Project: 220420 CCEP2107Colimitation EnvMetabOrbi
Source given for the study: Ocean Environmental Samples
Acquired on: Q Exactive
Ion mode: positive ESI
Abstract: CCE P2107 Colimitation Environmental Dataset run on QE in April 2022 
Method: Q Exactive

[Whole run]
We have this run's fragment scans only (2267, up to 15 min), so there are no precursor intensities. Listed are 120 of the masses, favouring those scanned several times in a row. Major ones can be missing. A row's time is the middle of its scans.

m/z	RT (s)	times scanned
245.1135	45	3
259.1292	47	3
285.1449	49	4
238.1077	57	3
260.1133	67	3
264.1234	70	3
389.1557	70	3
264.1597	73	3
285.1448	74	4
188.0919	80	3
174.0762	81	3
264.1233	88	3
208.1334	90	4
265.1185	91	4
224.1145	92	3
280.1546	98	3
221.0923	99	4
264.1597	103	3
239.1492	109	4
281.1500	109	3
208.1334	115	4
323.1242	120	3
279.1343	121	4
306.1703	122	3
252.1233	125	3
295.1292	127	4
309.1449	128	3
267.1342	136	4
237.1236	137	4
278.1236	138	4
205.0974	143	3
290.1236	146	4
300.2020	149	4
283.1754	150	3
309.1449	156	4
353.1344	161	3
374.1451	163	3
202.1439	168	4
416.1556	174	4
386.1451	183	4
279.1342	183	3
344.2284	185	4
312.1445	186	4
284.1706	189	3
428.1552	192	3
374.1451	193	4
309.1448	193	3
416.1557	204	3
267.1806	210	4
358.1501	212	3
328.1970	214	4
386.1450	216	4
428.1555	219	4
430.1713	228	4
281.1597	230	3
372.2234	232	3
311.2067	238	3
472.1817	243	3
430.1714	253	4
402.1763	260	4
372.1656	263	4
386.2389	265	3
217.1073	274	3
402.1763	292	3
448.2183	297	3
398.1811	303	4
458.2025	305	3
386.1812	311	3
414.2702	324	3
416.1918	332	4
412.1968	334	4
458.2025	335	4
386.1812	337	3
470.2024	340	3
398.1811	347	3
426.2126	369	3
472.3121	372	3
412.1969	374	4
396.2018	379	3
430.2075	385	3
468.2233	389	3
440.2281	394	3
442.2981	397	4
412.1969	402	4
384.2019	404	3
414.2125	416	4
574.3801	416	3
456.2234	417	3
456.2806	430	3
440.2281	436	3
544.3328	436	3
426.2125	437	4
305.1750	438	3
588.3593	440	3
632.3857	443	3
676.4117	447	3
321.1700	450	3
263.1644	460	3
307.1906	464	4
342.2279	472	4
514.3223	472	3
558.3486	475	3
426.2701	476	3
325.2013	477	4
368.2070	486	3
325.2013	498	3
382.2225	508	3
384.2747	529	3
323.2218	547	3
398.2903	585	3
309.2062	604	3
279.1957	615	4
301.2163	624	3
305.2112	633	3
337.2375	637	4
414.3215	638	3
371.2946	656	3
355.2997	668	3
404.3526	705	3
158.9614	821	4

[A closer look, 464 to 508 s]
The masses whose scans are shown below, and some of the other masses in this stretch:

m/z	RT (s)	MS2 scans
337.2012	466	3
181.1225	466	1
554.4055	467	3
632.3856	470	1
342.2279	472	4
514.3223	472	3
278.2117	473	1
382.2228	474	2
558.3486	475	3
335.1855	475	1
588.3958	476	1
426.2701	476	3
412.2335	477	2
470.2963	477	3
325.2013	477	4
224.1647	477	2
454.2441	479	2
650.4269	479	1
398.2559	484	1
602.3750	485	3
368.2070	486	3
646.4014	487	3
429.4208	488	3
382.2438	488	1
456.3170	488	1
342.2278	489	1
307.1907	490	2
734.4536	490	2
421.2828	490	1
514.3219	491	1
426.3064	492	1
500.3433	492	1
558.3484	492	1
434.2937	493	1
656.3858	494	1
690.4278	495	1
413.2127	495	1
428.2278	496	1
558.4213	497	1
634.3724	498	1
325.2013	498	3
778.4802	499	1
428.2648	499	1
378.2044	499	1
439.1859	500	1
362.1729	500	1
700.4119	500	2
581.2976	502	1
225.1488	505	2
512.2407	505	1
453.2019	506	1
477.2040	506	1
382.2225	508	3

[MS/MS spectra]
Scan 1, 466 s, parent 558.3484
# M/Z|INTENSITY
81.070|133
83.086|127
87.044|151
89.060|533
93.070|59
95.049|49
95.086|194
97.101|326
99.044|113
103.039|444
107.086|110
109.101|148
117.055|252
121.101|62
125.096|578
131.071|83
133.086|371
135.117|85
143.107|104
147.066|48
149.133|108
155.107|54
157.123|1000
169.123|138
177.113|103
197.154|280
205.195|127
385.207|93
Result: Ion C25H52NO12+, likely [M+NH4]+ of C25H48O12; structure open. (p = 0.84).
Peak formulas, by exact mass: m/z 81.070 C6H9+ | m/z 83.086 C6H11+ | m/z 87.044 C4H7O2+ | m/z 89.060 C4H9O2+ | m/z 93.070 C7H9+ | m/z 95.049 C6H7O+ | m/z 95.086 C7H11+ | m/z 97.101 C7H13+ | m/z 99.044 C5H7O2+ | m/z 103.039 C4H7O3+ | m/z 107.086 C8H11+ | m/z 109.101 C8H13+ | m/z 117.055 C5H9O3+ | m/z 121.101 C9H13+ | m/z 125.096 C8H13O+ | m/z 131.071 C6H11O3+ | m/z 133.086 C6H13O3+ | m/z 135.117 C10H15+ | m/z 143.107 C8H15O2+ | m/z 147.066 C6H11O4+ | m/z 149.133 C11H17+ | m/z 155.107 C9H15O2+ | m/z 157.123 C9H17O2+ | m/z 169.123 C10H17O2+ | m/z 177.113 C8H17O4+ | m/z 197.154 C12H21O2+ | m/z 205.195 C15H25+ | m/z 385.207 C16H33O10+

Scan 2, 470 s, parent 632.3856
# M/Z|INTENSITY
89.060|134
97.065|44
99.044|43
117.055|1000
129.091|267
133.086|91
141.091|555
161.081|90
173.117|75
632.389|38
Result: Ion C28H58NO14+, likely [M+NH4]+ of C28H54O14; structure open. (p = 0.98). Class: Carboxylic acids and derivatives.
Peak formulas, by exact mass: m/z 89.060 C4H9O2+ | m/z 97.065 C6H9O+ | m/z 99.044 C5H7O2+ | m/z 117.055 C5H9O3+ | m/z 129.091 C7H13O2+ | m/z 133.086 C6H13O3+ | m/z 141.091 C8H13O2+ | m/z 161.081 C7H13O4+ | m/z 173.117 C9H17O3+ | m/z 632.389 C28H58NO14+ precursor

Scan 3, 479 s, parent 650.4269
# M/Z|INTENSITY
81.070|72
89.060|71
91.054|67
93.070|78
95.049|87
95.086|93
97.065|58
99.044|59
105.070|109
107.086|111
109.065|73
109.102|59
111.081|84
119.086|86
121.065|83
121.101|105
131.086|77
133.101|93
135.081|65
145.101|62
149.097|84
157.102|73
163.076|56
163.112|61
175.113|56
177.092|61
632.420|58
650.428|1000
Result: Formula only (level 4): ion C36H60NO9+; adduct uncertain.
Peak formulas, by exact mass: m/z 81.070 C6H9+ | m/z 91.054 C7H7+ | m/z 93.070 C7H9+ | m/z 95.049 C6H7O+ | m/z 95.086 C7H11+ | m/z 97.065 C6H9O+ | m/z 99.044 C5H7O2+ | m/z 105.070 C8H9+ | m/z 107.086 C8H11+ | m/z 109.065 C7H9O+ | m/z 109.102 C8H13+ | m/z 111.081 C7H11O+ | m/z 119.086 C9H11+ | m/z 121.065 C8H9O+ | m/z 121.101 C9H13+ | m/z 131.086 C10H11+ | m/z 133.101 C10H13+ | m/z 135.081 C9H11O+ | m/z 145.101 C11H13+ | m/z 149.097 C10H13O+ | m/z 157.102 C12H13+ | m/z 163.076 C10H11O2+ | m/z 163.112 C11H15O+ | m/z 175.113 C12H15O+ | m/z 177.092 C11H13O2+ | m/z 650.428 C36H60NO9+ precursor

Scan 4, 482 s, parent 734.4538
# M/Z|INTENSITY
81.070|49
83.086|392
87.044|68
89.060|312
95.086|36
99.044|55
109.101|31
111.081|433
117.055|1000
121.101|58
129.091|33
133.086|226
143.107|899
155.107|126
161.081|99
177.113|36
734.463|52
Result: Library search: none. Formula candidates: C33H68NO16+, score 0.56. If right, neutral C33H64O16, [M+NH4]+. If C33H68NO16+: fragment formulas: 161.081 C7H13O4+, 155.107 C9H15O2+, 143.107 C8H15O2+, 133.086 C6H13O3+, 121.101 C9H13+, 117.055 C5H9O3+, 111.081 C7H11O+, 99.044 C5H7O2+, 89.060 C4H9O2+, 87.044 C4H7O2+, 83.086 C6H11+, 81.070 C6H9+.

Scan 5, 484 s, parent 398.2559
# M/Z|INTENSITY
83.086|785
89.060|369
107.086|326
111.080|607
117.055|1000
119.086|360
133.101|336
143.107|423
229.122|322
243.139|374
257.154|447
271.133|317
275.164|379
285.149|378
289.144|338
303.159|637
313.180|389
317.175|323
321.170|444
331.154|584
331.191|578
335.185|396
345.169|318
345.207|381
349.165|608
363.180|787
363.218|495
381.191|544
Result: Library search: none. Formula: undetermined. Precursor loses H2O + NH3 to 363.218. Low-mass fragments fit 143.107 C8H15O2+, 133.101 C10H13+, 119.086 C9H11+, 117.055 C5H9O3+, 111.080 C7H11O+, 107.086 C8H11+, 89.060 C4H9O2+, 83.086 C6H11+.

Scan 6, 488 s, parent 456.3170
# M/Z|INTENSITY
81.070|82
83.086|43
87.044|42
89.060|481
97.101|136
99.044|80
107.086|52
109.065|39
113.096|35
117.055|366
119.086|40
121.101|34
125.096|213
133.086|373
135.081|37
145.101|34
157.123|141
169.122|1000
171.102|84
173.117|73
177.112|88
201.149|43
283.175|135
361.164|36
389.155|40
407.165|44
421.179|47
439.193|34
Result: Ion C21H46NO9+, likely [M+NH4]+ of C21H42O9; structure open. (p = 0.93). Class: Fatty Acyls. This scan alone may not settle the call.
Peak formulas, by exact mass: m/z 81.070 C6H9+ | m/z 83.086 C6H11+ | m/z 87.044 C4H7O2+ | m/z 89.060 C4H9O2+ | m/z 97.101 C7H13+ | m/z 99.044 C5H7O2+ | m/z 107.086 C8H11+ | m/z 117.055 C5H9O3+ | m/z 125.096 C8H13O+ | m/z 133.086 C6H13O3+ | m/z 157.123 C9H17O2+ | m/z 169.122 C10H17O2+ | m/z 171.102 C9H15O3+ | m/z 173.117 C9H17O3+ | m/z 177.112 C8H17O4+ | m/z 201.149 C11H21O3+ | m/z 283.175 C12H27O7+

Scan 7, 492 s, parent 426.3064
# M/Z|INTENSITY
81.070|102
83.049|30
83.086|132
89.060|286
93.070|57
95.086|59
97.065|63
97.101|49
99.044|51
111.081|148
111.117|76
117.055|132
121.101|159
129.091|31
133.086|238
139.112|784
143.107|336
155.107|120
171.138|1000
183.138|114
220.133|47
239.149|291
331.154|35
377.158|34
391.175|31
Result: Ion C20H44NO8+, likely [M+NH4]+ of C20H40O8; structure open. (p = 0.89).
Peak formulas, by exact mass: m/z 81.070 C6H9+ | m/z 83.086 C6H11+ | m/z 89.060 C4H9O2+ | m/z 93.070 C7H9+ | m/z 95.086 C7H11+ | m/z 97.065 C6H9O+ | m/z 97.101 C7H13+ | m/z 99.044 C5H7O2+ | m/z 111.081 C7H11O+ | m/z 111.117 C8H15+ | m/z 117.055 C5H9O3+ | m/z 121.101 C9H13+ | m/z 133.086 C6H13O3+ | m/z 139.112 C9H15O+ | m/z 143.107 C8H15O2+ | m/z 155.107 C9H15O2+ | m/z 171.138 C10H19O2+ | m/z 183.138 C11H19O2+ | m/z 220.133 C13H18NO2+ | m/z 239.149 C10H23O6+

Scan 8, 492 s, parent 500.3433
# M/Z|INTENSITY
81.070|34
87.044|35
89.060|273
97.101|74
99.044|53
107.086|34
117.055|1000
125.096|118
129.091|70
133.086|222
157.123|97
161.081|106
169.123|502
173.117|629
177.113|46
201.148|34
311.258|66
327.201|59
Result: Tentative composition C23H50NO10+. (p = 0.53).
Peak formulas, by exact mass: m/z 89.060 C4H9O2+ | m/z 97.101 C7H13+ | m/z 99.044 C5H7O2+ | m/z 117.055 C5H9O3+ | m/z 125.096 C8H13O+ | m/z 129.091 C7H13O2+ | m/z 133.086 C6H13O3+ | m/z 157.123 C9H17O2+ | m/z 161.081 C7H13O4+ | m/z 169.123 C10H17O2+ | m/z 173.117 C9H17O3+ | m/z 177.113 C8H17O4+

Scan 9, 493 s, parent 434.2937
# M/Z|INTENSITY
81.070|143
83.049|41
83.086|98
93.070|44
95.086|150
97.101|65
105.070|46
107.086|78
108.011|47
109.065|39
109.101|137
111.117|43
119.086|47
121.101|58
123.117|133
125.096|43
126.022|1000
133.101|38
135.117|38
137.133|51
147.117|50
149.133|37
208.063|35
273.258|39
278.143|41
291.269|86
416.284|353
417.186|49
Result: A weak lead: FA 20:1;O amide of taurine, C22H43NO5S, [M+H]+. (p = 0.78).
Peak formulas, by exact mass: m/z 81.070 C6H9+ | m/z 83.049 C5H7O+ | m/z 83.086 C6H11+ | m/z 93.070 C7H9+ | m/z 95.086 C7H11+ | m/z 97.101 C7H13+ | m/z 105.070 C8H9+ | m/z 107.086 C8H11+ | m/z 108.011 C2H6NO2S+ | m/z 109.101 C8H13+ | m/z 111.117 C8H15+ | m/z 119.086 C9H11+ | m/z 121.101 C9H13+ | m/z 123.117 C9H15+ | m/z 125.096 C8H13O+ | m/z 126.022 C2H8NO3S+ | m/z 137.133 C10H17+ | m/z 147.117 C11H15+ | m/z 278.143 C12H24NO4S+ | m/z 291.269 C20H35O+ | m/z 416.284 C22H42NO4S+ loss of H2O

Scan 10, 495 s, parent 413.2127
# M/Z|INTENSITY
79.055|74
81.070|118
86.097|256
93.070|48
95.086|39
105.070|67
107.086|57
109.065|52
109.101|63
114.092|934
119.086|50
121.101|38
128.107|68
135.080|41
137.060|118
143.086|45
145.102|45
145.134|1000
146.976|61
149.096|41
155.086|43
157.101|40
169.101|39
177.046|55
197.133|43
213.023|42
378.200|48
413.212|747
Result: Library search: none. Formula candidates: C16H33N2O10+, score 0.19. Low-mass fragments fit 145.134 C7H17N2O+, 137.060 C8H9O2+, 128.107 C7H14NO+, 119.086 C9H11+, 114.092 C6H12NO+, 109.101 C8H13+, 109.065 C7H9O+, 107.086 C8H11+, 105.070 C8H9+, 86.097 C5H12N+, 81.070 C6H9+, 79.055 C6H7+.

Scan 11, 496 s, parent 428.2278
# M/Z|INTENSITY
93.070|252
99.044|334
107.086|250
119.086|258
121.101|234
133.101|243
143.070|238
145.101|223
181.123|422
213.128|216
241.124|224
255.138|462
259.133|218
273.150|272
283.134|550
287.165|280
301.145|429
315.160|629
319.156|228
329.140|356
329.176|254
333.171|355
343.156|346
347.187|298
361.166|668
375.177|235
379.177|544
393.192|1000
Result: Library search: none. Formula candidates: C21H34NO8+, score 0.45. Precursor loses H2O + NH3 to 393.192. Low-mass fragments fit 145.101 C11H13+, 143.070 C7H11O3+, 133.101 C10H13+, 121.101 C9H13+, 119.086 C9H11+, 107.086 C8H11+, 99.044 C5H7O2+, 93.070 C7H9+.

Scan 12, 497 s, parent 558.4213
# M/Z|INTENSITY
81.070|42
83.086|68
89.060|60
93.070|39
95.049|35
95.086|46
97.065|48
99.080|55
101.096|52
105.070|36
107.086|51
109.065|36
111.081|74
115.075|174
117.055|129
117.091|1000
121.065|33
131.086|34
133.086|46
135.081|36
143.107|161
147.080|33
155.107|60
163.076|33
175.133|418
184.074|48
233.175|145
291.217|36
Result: Tentatively PPG (9), CC(O)COC(C)COC(C)COC(C)COC(C)COC(C)COC(C)COC(C)COC(C)CO (C27H56O10, [M+NH4]+). (p = 0.62). Class: Organooxygen compounds.
Peak formulas, by exact mass: m/z 81.070 C6H9+ | m/z 83.086 C6H11+ | m/z 89.060 C4H9O2+ | m/z 95.086 C7H11+ | m/z 97.065 C6H9O+ | m/z 99.080 C6H11O+ | m/z 101.096 C6H13O+ | m/z 107.086 C8H11+ | m/z 111.081 C7H11O+ | m/z 115.075 C6H11O2+ | m/z 117.055 C5H9O3+ | m/z 117.091 C6H13O2+ | m/z 133.086 C6H13O3+ | m/z 143.107 C8H15O2+ | m/z 155.107 C9H15O2+ | m/z 175.133 C9H19O3+ | m/z 233.175 C12H25O4+
Structure candidates for C27H56O10 [M+NH4]+, most likely first: PPG (9), CC(O)COC(C)COC(C)COC(C)COC(C)COC(C)COC(C)COC(C)COC(C)CO, p=62% | other, p=38%

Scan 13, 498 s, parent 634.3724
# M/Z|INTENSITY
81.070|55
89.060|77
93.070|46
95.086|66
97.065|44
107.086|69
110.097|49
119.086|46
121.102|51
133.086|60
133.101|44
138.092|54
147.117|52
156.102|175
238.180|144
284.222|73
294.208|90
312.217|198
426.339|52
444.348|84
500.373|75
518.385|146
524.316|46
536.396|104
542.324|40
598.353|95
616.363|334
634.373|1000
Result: Tentative composition C36H53NNaO7+. This spectrum alone may not be enough to confirm it. (p = 0.52).
Peak formulas, by exact mass: m/z 81.070 C6H9+ | m/z 93.070 C7H9+ | m/z 95.086 C7H11+ | m/z 97.065 C6H9O+ | m/z 107.086 C8H11+ | m/z 110.097 C7H12N+ | m/z 119.086 C9H11+ | m/z 121.102 C9H13+ | m/z 133.101 C10H13+ | m/z 138.092 C8H12NO+ | m/z 147.117 C11H15+ | m/z 156.102 C8H14NO2+ | m/z 238.180 C14H24NO2+ | m/z 284.222 C16H30NO3+ | m/z 294.208 C17H28NO3+ | m/z 312.217 C17H30NO4+ | m/z 444.348 C28H46NO3+ | m/z 542.324 C33H45NNaO4+ loss of C3H8O3 | m/z 616.363 C36H51NNaO6+ loss of H2O | m/z 634.373 C36H53NNaO7+ precursor

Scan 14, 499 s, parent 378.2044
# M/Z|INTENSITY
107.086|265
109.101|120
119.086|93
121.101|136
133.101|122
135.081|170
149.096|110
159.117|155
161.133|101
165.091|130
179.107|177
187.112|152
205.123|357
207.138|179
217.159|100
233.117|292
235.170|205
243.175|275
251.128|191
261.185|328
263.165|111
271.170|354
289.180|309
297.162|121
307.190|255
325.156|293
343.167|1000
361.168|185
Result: Tentative composition C18H33ClNO5+. (p = 0.76).
Peak formulas, by exact mass: m/z 107.086 C8H11+ | m/z 109.101 C8H13+ | m/z 119.086 C9H11+ | m/z 121.101 C9H13+ | m/z 133.101 C10H13+ | m/z 135.081 C9H11O+ | m/z 149.096 C10H13O+ | m/z 159.117 C12H15+ | m/z 161.133 C12H17+ | m/z 165.091 C10H13O2+ | m/z 179.107 C11H15O2+ | m/z 187.112 C13H15O+ | m/z 205.123 C13H17O2+ | m/z 207.138 C13H19O2+ | m/z 217.159 C15H21O+ | m/z 235.170 C15H23O2+ | m/z 243.175 C17H23O+ | m/z 261.185 C17H25O2+ | m/z 263.165 C16H23O3+ | m/z 297.162 C17H26ClO2+ | m/z 325.156 C18H26ClO3+ loss of 2 H2O + NH3 | m/z 343.167 C18H28ClO4+ loss of H2O + NH3

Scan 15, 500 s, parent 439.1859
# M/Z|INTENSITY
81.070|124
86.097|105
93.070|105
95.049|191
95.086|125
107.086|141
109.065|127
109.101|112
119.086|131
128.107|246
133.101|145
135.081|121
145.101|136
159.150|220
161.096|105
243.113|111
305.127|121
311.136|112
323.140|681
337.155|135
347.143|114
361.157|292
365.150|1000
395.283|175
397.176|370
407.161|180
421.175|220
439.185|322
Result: Ion C24H27N2O6+, likely [M+H]+ of C24H26N2O6; structure open. (p = 0.89).
Peak formulas, by exact mass: m/z 81.070 C6H9+ | m/z 86.097 C5H12N+ | m/z 93.070 C7H9+ | m/z 95.049 C6H7O+ | m/z 95.086 C7H11+ | m/z 107.086 C8H11+ | m/z 109.065 C7H9O+ | m/z 109.101 C8H13+ | m/z 119.086 C9H11+ | m/z 128.107 C7H14NO+ | m/z 133.101 C10H13+ | m/z 135.081 C9H11O+ | m/z 145.101 C11H13+ | m/z 159.150 C8H19N2O+ | m/z 161.096 C11H13O+ | m/z 243.113 C14H15N2O2+ | m/z 305.127 C16H19NO5+• | m/z 311.136 C15H21NO6+• | m/z 323.140 C19H19N2O3+ | m/z 337.155 C20H21N2O3+ | m/z 365.150 C21H21N2O4+ loss of C3H6O2 | m/z 397.176 C22H25N2O5+ loss of C2H2O | m/z 407.161 C23H23N2O5+ loss of CH4O | m/z 421.175 C24H25N2O5+ loss of H2O | m/z 439.185 C24H27N2O6+ precursor

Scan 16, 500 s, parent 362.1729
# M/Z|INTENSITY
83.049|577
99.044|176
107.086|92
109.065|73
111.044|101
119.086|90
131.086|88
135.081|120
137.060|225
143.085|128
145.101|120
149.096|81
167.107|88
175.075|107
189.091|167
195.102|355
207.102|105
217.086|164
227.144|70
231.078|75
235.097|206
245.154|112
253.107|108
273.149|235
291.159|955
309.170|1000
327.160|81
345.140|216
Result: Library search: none. Formula candidates: C16H29NO6P+, score 0.51. If C16H29NO6P+: fragments: 231.078 C10H16O4P+, 217.086 C13H13O3+, 207.102 C12H15O3+, 195.102 C11H15O3+, 189.091 C12H13O2+, 175.075 C11H11O2+, 167.107 C10H15O2+, 149.096 C10H13O+, 145.101 C11H13+, 143.085 C11H11+, 137.060 C8H9O2+, 135.081 C9H11O+, 131.086 C10H11+, 119.086 C9H11+, 111.044 C6H7O2+, 109.065 C7H9O+, 107.086 C8H11+, 99.044 C5H7O2+, 83.049 C5H7O+.

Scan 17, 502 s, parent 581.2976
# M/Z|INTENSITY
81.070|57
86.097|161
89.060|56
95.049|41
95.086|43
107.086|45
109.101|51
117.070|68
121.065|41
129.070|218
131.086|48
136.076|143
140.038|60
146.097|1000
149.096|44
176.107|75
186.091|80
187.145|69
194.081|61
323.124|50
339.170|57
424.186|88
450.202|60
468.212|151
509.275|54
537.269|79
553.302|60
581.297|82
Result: Ion C31H41N4O7+, likely [M+H]+ of C31H40N4O7; structure open. (p = 0.88).
Peak formulas, by exact mass: m/z 81.070 C6H9+ | m/z 86.097 C5H12N+ | m/z 95.049 C6H7O+ | m/z 95.086 C7H11+ | m/z 107.086 C8H11+ | m/z 109.101 C8H13+ | m/z 117.070 C9H9+ | m/z 121.065 C8H9O+ | m/z 129.070 C10H9+ | m/z 131.086 C10H11+ | m/z 136.076 C8H10NO+ | m/z 146.097 C10H12N+ | m/z 149.096 C10H13O+ | m/z 176.107 C11H14NO+ | m/z 186.091 C12H12NO+ | m/z 187.145 C9H19N2O2+ | m/z 194.081 C10H12NO3+ | m/z 323.124 C15H19N2O6+ | m/z 339.170 C20H23N2O3+ | m/z 424.186 C23H26N3O5+ | m/z 450.202 C25H28N3O5+ | m/z 468.212 C25H30N3O6+ | m/z 553.302 C30H41N4O6+ loss of CO | m/z 581.297 C31H41N4O7+ precursor

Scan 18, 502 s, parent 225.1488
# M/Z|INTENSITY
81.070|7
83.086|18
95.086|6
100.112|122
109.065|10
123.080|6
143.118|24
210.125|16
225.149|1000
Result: The ion is C13H21O3+. This scan alone may not settle the call.

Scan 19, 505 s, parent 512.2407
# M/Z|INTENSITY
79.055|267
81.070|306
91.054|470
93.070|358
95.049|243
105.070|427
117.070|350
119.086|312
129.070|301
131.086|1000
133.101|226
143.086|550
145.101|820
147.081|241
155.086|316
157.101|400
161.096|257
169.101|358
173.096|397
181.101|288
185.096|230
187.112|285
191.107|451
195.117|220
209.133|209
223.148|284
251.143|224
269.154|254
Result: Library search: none. Formula candidates: C25H39NO8P+, score 0.50. Low-mass fragments fit 169.101 C13H13+, 157.101 C12H13+, 155.086 C12H11+, 145.101 C11H13+, 143.086 C11H11+, 133.101 C10H13+, 131.086 C10H11+, 129.070 C10H9+, 119.086 C9H11+, 117.070 C9H9+, 105.070 C8H9+, 95.049 C6H7O+, 93.070 C7H9+, 91.054 C7H7+, 81.070 C6H9+, 79.055 C6H7+.

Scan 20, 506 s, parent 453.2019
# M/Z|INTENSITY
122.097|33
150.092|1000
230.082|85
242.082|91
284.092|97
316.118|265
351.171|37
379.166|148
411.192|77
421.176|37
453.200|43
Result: Ion C25H29N2O6+, likely [M+H]+ of C25H28N2O6; structure open. (p = 0.70).
Peak formulas, by exact mass: m/z 150.092 C9H12NO+ | m/z 230.082 C13H12NO3+ | m/z 242.082 C14H12NO3+ | m/z 284.092 C16H14NO4+ | m/z 316.118 C17H18NO5+ | m/z 379.166 C22H23N2O4+ loss of C3H6O2 | m/z 411.192 C23H27N2O5+ loss of C2H2O | m/z 453.200 C25H29N2O6+ precursor

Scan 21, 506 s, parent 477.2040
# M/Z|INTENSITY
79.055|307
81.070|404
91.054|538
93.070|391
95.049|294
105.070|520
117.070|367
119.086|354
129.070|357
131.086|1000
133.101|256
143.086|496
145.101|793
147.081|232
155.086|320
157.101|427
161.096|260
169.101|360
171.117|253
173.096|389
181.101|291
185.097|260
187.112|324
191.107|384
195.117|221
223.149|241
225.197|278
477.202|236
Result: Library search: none. Formula: undetermined. Low-mass fragments fit 171.117 C13H15+, 169.101 C13H13+, 157.101 C12H13+, 155.086 C12H11+, 145.101 C11H13+, 143.086 C11H11+, 133.101 C10H13+, 131.086 C10H11+, 129.070 C10H9+, 119.086 C9H11+, 117.070 C9H9+, 105.070 C8H9+, 95.049 C6H7O+, 93.070 C7H9+, 91.054 C7H7+, 81.070 C6H9+, 79.055 C6H7+.

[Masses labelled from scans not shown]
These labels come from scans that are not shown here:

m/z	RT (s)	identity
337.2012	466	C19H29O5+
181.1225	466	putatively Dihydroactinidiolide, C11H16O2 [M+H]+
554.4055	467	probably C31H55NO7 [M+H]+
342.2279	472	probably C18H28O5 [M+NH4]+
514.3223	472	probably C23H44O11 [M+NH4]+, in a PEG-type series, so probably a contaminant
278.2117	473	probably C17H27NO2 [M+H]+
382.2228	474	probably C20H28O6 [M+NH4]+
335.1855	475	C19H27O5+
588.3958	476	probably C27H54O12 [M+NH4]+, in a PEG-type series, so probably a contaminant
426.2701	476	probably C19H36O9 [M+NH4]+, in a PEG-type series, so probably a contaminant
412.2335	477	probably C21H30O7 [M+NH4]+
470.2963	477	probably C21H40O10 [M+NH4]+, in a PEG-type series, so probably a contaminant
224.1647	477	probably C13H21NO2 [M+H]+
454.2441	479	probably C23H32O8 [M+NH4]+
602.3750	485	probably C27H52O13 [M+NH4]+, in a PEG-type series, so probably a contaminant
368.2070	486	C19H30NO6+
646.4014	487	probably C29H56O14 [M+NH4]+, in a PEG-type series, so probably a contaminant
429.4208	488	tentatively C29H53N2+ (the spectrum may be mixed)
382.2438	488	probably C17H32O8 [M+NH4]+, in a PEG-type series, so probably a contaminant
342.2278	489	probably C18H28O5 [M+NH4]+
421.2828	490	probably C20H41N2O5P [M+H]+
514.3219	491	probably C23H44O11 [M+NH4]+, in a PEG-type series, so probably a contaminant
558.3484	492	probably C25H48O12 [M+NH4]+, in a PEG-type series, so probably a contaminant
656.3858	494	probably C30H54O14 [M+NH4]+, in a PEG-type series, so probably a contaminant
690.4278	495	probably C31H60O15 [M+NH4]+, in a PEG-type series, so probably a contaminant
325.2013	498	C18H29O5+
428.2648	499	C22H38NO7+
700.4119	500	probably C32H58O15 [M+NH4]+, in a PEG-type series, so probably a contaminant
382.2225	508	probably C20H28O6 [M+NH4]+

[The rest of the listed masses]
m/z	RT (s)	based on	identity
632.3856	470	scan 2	probably C28H54O14 [M+NH4]+, in a PEG-type series, so probably a contaminant
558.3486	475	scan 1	probably C25H48O12 [M+NH4]+, in a PEG-type series, so probably a contaminant
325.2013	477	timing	probably [M+H]+ of the molecule that gives 342.2279 (C18H28O5)
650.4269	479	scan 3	C36H60NO9+
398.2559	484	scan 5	no label
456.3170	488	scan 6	probably C21H42O9 [M+NH4]+, in a PEG-type series, so probably a contaminant
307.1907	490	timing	probably [M+H-H2O]+ of the molecule that gives 342.2278 (C18H28O5)
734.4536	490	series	likely an ethoxylated polymer, in a series with steps of C2H4O
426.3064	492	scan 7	probably C20H40O8 [M+NH4]+
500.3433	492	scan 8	tentatively C23H50NO10+, in a PEG-type series, so probably a contaminant
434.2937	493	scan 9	tentatively FA 20:1;O amide of taurine, C22H43NO5S [M+H]+
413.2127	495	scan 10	no label
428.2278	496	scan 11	no label
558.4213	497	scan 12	tentatively PPG (9), C27H56O10 [M+NH4]+, usually a lab contaminant
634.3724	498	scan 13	tentatively C36H53NNaO7+
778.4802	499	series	likely an ethoxylated polymer, in a series with steps of C2H4O
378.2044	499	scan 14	tentatively C18H33ClNO5+
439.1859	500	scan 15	probably C24H26N2O6 [M+H]+
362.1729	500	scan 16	no label
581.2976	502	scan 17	probably C31H40N4O7 [M+H]+
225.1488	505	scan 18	probably C13H21O3+
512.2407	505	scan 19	no label
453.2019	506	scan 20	probably C25H28N2O6 [M+H]+
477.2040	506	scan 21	no label

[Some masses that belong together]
- At 472 s, 2 masses probably come from one molecule, C18H28O5: 342.2279 [M+NH4]+ and 325.2013 [M+H]+.
- At 489 s, 2 masses probably come from one molecule, C18H28O5: 342.2278 [M+NH4]+ and 307.1907 [M+H-H2O]+.